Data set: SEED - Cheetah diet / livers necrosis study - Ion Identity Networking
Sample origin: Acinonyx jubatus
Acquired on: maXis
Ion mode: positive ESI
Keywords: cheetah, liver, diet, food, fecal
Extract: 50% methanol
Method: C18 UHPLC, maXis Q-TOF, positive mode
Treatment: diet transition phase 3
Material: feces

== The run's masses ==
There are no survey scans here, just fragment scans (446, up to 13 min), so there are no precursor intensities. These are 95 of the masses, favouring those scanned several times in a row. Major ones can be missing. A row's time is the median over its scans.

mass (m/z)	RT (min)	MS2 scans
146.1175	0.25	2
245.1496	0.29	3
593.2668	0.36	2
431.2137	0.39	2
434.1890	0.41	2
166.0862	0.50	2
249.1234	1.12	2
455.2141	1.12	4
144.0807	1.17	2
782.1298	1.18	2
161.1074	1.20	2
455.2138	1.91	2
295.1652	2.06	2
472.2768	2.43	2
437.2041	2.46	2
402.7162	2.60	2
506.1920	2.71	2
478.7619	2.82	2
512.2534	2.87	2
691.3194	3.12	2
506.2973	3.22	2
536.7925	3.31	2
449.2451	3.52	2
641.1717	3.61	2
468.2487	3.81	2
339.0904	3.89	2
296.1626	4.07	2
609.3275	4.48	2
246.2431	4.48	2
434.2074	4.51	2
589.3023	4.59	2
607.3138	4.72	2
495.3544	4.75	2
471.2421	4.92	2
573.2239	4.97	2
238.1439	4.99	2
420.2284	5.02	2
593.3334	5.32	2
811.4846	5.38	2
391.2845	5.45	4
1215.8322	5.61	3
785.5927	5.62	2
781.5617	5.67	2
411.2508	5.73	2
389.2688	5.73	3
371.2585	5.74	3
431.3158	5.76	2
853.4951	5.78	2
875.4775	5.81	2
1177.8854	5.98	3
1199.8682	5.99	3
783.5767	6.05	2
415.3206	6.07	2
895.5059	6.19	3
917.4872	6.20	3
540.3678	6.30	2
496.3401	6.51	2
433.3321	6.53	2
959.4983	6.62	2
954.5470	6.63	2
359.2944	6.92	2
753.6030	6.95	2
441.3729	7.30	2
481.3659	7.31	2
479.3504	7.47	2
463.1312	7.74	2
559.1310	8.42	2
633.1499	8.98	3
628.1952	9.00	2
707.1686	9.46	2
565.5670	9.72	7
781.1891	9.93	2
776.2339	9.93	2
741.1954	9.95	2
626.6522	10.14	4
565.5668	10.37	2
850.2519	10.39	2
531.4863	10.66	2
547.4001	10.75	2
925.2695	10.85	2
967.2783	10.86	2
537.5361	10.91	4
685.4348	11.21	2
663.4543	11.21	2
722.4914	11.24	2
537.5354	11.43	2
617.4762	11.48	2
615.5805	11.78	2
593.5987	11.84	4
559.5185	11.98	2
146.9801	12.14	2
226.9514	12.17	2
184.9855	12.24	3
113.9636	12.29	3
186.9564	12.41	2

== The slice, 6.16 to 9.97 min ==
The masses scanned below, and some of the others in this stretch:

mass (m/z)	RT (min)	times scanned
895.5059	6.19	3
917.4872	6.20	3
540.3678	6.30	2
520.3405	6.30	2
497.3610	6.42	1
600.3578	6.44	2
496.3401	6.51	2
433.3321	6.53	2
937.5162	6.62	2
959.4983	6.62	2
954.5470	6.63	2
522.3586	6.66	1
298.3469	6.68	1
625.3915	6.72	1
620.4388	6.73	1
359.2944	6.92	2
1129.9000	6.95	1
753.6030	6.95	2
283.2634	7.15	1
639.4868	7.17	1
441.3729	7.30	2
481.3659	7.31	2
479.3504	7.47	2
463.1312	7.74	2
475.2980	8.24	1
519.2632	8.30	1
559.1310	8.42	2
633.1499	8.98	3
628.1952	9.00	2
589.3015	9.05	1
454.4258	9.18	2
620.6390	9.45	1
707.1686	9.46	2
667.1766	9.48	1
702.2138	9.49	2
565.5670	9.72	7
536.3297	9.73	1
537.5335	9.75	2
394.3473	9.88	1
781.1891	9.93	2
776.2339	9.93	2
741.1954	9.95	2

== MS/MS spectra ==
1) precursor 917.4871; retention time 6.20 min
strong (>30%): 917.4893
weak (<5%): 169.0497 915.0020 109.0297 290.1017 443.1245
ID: Ion formula probably C47H74NaO16+. This scan alone may not settle the call. (p = 0.82).
Peaks:
917.4893: precursor
169.0497: C8H9O4+

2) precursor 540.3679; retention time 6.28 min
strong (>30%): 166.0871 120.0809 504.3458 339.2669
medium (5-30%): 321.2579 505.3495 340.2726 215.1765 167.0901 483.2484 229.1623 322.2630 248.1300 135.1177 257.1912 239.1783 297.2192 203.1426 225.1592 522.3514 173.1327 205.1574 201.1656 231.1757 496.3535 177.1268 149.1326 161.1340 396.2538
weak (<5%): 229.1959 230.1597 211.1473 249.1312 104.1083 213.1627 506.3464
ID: [M+H]+ of C33H49NO5, probably Phe-DCA, CC(CCC(=O)NC(Cc1ccccc1)C(=O)O)C1CCC2C3CCC4CC(O)CCC4(C)C3CC(O)C12C. (p = 0.71). Class: Steroids and steroid derivatives.
Peaks:
396.2538: C25H34NO3+
321.2579: C24H33+
257.1912: C18H25O+
229.1959: C17H25+
211.1473: C16H19+
203.1426: C14H19O+
177.1268: C12H17O+
173.1327: C13H17+
166.0871: C9H12NO2+ from *NC(Cc1ccccc1)C(=O)O
149.1326: C11H17+
135.1177: C10H15+
120.0809: C8H10N+ phenylalanine immonium
Chance of each structure for C33H49NO5 [M+H]+:
Phe-DCA, CC(CCC(=O)NC(Cc1ccccc1)C(=O)O)C1CCC2C3CCC4CC(O)CCC4(C)C3CC(O)C12C, p=0.71
Phenylalanine conjugated chenodeoxycholic acid, CC(CCC(=O)NC(Cc1ccccc1)C(=O)O)C1CCC2C3C(O)CC4CC(O)CCC4(C)C3CCC12C, p=0.04
none of these, p=0.25

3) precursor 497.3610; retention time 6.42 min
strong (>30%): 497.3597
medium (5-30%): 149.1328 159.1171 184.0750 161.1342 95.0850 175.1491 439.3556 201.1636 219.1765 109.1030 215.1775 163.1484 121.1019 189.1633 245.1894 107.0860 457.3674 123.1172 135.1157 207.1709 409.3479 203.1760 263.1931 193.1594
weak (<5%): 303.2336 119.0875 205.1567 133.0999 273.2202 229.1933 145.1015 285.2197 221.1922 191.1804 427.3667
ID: Low-mass fragments fit 163.1484 C12H19+, 159.1171 C12H15+, 149.1328 C11H17+, 145.1015 C11H13+, 123.1172 C9H15+, 107.0860 C8H11+.

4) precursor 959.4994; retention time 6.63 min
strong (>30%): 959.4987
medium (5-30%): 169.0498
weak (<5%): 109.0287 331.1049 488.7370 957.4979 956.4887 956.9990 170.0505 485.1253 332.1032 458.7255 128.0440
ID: Ion formula probably C49H76NaO17+. This scan alone may not settle the call. (p = 0.78).
Peaks:
959.4987: precursor
332.1032: C19H17NaO4+•
169.0498: C8H9O4+
109.0287: C6H5O2+

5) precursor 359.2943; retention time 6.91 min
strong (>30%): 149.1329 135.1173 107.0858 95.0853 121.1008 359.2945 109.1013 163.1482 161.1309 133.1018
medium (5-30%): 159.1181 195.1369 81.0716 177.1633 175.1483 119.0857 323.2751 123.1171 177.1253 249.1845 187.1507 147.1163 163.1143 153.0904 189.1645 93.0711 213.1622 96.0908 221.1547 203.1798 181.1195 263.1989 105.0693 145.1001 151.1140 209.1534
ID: [M+H-H2O]+ of C24H40O3; best candidate, uncertain: Lithocholic acid, CC(CCC(=O)O)C1CCC2C3CCC4CC(O)CCC4(C)C3CCC12C. (p = 0.59).
Peaks:
359.2945: precursor
249.1845: C16H25O2+
221.1547: C14H21O2+
209.1534: C13H21O2+
203.1798: C15H23+
189.1645: C14H21+
177.1633: C13H21+
175.1483: C13H19+
163.1482: C12H19+
153.0904: C9H13O2+
149.1329: C11H17+
147.1163: C11H15+
135.1173: C10H15+
133.1018: C10H13+
123.1171: C9H15+
121.1008: C9H13+
119.0857: C9H11+
109.1013: C8H13+
107.0858: C8H11+
105.0693: C8H9+
95.0853: C7H11+
Chance of each structure for C24H40O3 [M+H-H2O]+:
Lithocholic acid, CC(CCC(=O)O)C1CCC2C3CCC4CC(O)CCC4(C)C3CCC12C, p=0.59
CC(CCC(=O)O)C1CCC2C3CCC4CCCC(O)C4(C)C3CCC12C, p=0.04
7alpha-Hydroxy-5beta-cholan-24-oic Acid, CC(CCC(=O)O)C1CCC2C3C(O)CC4CCCCC4(C)C3CCC12C, p=0.03
none of these, p=0.34

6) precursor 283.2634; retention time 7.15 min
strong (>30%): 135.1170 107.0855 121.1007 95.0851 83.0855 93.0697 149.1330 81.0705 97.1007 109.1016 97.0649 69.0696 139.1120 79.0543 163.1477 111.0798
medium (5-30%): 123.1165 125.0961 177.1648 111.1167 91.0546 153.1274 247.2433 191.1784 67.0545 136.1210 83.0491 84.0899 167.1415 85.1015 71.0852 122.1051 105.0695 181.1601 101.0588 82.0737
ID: C18H35O2+; most likely C18H34O2 as [M+H]+. No structure assigned. (p = 0.86). Class: Fatty Acyls.
Peaks:
153.1274: C10H17O+
149.1330: C11H17+
139.1120: C9H15O+
135.1170: C10H15+
125.0961: C8H13O+
123.1165: C9H15+
121.1007: C9H13+
111.1167: C8H15+
111.0798: C7H11O+
109.1016: C8H13+
107.0855: C8H11+
105.0695: C8H9+
101.0588: C5H9O2+
97.1007: C7H13+
97.0649: C6H9O+
95.0851: C7H11+
93.0697: C7H9+
91.0546: C7H7+
85.1015: C6H13+
83.0855: C6H11+
83.0491: C5H7O+
81.0705: C6H9+
79.0543: C6H7+
71.0852: C5H11+
69.0696: C5H9+
67.0545: C5H7+

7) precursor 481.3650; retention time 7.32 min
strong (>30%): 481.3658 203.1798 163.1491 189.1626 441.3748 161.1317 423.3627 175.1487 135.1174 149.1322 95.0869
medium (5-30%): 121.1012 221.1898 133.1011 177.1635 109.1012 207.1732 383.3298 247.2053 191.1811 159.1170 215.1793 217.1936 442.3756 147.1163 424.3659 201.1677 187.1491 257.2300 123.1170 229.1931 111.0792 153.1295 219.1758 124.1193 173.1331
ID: C30H50NaO3+; most likely C30H50O3 as [M+Na]+. No structure assigned. (p = 0.86).
Peaks:
481.3658: precursor
423.3627: C30H47O+
383.3298: C25H44NaO+ loss of C5H6O2
247.2053: C17H27O+
221.1898: C15H25O+
215.1793: C16H23+
203.1798: C15H23+
187.1491: C14H19+
177.1635: C13H21+
175.1487: C13H19+
173.1331: C13H17+
163.1491: C12H19+
161.1317: C12H17+
159.1170: C12H15+
149.1322: C11H17+
147.1163: C11H15+
135.1174: C10H15+
133.1011: C10H13+
123.1170: C9H15+
121.1012: C9H13+
109.1012: C8H13+

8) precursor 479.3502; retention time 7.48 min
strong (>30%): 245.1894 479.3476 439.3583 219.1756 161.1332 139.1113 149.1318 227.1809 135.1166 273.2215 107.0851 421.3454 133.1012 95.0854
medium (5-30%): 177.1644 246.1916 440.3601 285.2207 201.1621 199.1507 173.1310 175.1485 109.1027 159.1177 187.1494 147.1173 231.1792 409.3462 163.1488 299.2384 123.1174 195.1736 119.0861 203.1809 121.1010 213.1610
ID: Low-mass fragments fit 147.1173 C11H15+, 135.1166 C10H15+, 133.1012 C10H13+, 123.1174 C9H15+, 121.1010 C9H13+, 95.0854 C7H11+.

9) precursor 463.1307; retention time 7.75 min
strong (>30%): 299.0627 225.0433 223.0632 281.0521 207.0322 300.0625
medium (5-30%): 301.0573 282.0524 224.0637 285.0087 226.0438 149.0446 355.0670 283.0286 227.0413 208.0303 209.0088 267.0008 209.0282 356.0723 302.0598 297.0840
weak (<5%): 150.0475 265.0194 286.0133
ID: Low-mass fragments fit 149.0446 C5H9O5+. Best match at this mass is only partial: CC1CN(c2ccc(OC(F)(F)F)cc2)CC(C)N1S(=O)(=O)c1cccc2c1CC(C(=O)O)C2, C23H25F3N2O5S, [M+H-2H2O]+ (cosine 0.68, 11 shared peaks).

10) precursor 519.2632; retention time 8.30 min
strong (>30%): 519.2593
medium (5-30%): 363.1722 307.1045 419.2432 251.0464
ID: Ion formula probably C32H36N2NaO3+. Another ion of the same compound would help confirm this. (p = 0.74).
Peaks:
519.2593: precursor
363.1722: C25H24NaO+

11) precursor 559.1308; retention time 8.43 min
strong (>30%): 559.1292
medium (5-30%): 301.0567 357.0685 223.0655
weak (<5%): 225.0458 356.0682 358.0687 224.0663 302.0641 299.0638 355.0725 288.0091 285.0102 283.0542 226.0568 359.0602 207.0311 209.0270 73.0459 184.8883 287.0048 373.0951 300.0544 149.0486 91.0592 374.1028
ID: Reads as siloxane background ion. This scan alone may not settle the call. (p = 0.91)

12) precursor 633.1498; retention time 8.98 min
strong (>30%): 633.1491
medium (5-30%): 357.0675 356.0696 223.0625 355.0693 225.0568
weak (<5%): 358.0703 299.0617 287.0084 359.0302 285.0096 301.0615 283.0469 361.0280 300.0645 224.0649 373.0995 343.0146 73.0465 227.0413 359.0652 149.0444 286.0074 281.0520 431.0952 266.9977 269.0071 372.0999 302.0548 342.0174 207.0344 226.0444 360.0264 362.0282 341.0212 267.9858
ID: Low-mass fragments fit 149.0444 C5H9O5+.

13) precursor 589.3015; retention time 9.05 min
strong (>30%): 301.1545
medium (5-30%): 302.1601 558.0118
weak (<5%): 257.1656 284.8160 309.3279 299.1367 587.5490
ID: C33H41N4O6+; most likely C33H40N4O6 as [M+H]+. No structure assigned. (p = 0.76).
Peaks:
301.1545: C17H21N2O3+
257.1656: C16H21N2O+
Chance of each structure for C33H40N4O6 [M+H]+:
CCC1=C(C)C(=Cc2[nH]c(Cc3[nH]c(C=C4NC(=O)C(CC)=C4C)c(C)c3CCC(=O)O)c(CCC(=O)O)c2C)NC1=O, p=0.25
CCC1=C(C)C(=Cc2[nH]c(Cc3[nH]c(C=C4NC(=O)C(C)=C4CC)c(C)c3CCC(=O)O)c(CCC(=O)O)c2C)NC1=O, p=0.20
CCC1=C(C)C(=O)N=C1Cc1[nH]c(Cc2[nH]c(CC3=NC(=O)C(C)=C3CC)c(C)c2CCC(=O)O)c(CCC(=O)O)c1C, p=0.06
CCC1=C(C)C(=O)NC1=Cc1[nH]c(Cc2[nH]c(CC3=NC(=O)C(C)=C3CC)c(CCC(=O)O)c2C)c(C)c1CCC(=O)O, p=0.04
none of these, p=0.45

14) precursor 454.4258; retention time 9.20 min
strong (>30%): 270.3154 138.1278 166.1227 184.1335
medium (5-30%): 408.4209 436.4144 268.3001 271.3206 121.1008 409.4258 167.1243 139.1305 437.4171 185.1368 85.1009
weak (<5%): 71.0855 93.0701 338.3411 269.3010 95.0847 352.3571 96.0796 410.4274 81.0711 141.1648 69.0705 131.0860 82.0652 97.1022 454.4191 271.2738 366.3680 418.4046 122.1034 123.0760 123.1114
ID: Tentatively 10-(octadecylamino)-10-oxodecanoic acid, CCCCCCCCCCCCCCCCCCNC(=O)CCCCCCCCC(=O)O or a related isomer (C28H55NO3, [M+H]+). (p = 0.69).
Peaks:
436.4144: C28H54NO2+ loss of H2O
408.4209: C27H54NO+ loss of CH2O2
270.3154: C18H40N+
268.3001: C18H38N+
184.1335: C10H18NO2+
166.1227: C10H16NO+
138.1278: C9H16N+
121.1008: C9H13+
93.0701: C7H9+
85.1009: C6H13+
71.0855: C5H11+

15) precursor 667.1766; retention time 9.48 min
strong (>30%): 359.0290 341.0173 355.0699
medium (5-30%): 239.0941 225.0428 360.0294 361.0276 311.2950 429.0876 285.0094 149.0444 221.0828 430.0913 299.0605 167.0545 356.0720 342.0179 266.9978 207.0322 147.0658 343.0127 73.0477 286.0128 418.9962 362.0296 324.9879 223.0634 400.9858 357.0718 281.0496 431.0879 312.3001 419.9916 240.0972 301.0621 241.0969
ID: Reads as siloxane background ion. (p = 0.95)

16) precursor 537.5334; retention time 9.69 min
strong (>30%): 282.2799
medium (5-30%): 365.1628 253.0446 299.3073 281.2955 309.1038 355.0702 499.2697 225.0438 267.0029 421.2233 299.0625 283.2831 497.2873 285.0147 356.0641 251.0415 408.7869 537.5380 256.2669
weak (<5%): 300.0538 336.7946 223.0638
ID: [M+H]+ of C34H68N2O2; probably N-[2-(hexadecanoylamino)ethyl]hexadecanamide, CCCCCCCCCCCCCCCC(=O)NCCNC(=O)CCCCCCCCCCCCCCC or a near isomer.

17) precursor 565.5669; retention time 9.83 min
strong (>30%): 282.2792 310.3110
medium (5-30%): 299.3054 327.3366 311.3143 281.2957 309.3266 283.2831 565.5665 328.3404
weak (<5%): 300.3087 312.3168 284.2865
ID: [M+H]+ of C36H72N2O2; probably N-[2-(hexadecanoylamino)ethyl]octadecanamide, CCCCCCCCCCCCCCCCCC(=O)NCCNC(=O)CCCCCCCCCCCCCCC or a near isomer. (p = 0.73). Class: Fatty Acyls.
Peaks:
565.5665: precursor
327.3366: C20H43N2O+
310.3110: C20H40NO+
309.3266: C20H41N2+
299.3054: C18H39N2O+
282.2792: C18H36NO+
281.2957: C18H37N2+

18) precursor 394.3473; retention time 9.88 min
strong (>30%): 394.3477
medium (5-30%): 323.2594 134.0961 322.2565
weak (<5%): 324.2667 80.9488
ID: [M+H]+ of C28H43N; best candidate, uncertain: DODPA, CC(C)(C)CC(C)(C)c1ccc(Nc2ccc(C(C)(C)CC(C)(C)C)cc2)cc1.

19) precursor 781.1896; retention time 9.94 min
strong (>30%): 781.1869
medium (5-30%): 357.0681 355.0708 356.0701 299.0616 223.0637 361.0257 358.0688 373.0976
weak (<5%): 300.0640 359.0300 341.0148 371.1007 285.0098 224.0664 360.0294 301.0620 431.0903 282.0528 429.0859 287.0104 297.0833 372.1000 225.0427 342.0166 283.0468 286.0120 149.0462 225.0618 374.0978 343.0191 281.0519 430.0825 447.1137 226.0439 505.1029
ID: Reads as siloxane background ion. This scan alone may not settle the call. (p = 0.93)

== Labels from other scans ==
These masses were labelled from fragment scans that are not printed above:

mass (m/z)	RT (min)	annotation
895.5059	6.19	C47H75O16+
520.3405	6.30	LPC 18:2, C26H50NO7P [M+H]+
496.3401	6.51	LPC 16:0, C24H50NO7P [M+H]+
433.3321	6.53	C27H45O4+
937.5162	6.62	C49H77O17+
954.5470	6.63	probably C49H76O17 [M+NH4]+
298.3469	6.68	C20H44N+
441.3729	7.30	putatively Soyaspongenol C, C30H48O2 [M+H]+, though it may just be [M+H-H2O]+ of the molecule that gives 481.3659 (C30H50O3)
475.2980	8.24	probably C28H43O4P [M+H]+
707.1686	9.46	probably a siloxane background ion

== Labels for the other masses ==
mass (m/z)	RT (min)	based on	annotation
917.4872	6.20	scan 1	tentatively C47H74NaO16+
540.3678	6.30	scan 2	likely Phe-DCA, C33H49NO5 [M+H]+
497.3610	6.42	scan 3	unlabelled
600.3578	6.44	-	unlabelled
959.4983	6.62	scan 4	tentatively C49H76NaO17+
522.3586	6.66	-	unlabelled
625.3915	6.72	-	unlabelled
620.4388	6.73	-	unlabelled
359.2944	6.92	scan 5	tentatively Lithocholic acid, C24H40O3 [M+H-H2O]+
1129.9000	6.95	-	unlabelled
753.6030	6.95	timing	probably [2M+H]+ of the molecule that gives 359.2944 (tentatively Lithocholic acid)
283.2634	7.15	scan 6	probably C18H34O2 [M+H]+
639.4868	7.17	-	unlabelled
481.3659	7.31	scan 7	probably C30H50O3 [M+Na]+
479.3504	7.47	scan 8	unlabelled
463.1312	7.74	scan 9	unlabelled
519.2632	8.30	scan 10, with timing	tentatively C32H36N2NaO3+, though it may just be [M+2Na-H]+ of the molecule that gives 475.2980 (C28H43O4P)
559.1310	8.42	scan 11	probably a siloxane background ion
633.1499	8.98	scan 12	unlabelled
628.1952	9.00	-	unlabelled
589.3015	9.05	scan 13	probably C33H40N4O6 [M+H]+
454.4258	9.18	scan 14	tentatively 10-(octadecylamino)-10-oxodecanoic acid or an isomer, C28H55NO3 [M+H]+, usually a lab contaminant
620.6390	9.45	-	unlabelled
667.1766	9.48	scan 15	probably a siloxane background ion
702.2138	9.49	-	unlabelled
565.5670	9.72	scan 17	likely N-[2-(hexadecanoylamino)ethyl]octadecanamide or an isomer, C36H72N2O2 [M+H]+, usually a lab contaminant
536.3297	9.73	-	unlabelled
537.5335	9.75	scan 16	likely N-[2-(hexadecanoylamino)ethyl]hexadecanamide or an isomer, C34H68N2O2 [M+H]+, usually a lab contaminant
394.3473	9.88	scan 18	tentatively DODPA, C28H43N [M+H]+, usually a lab contaminant
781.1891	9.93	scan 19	probably a siloxane background ion
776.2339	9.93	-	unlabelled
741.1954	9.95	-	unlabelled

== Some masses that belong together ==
- At 6.92 min, 2 masses probably come from one molecule, tentatively Lithocholic acid (C24H40O3): 359.2944 [M+H-H2O]+ and 753.6030 [2M+H]+.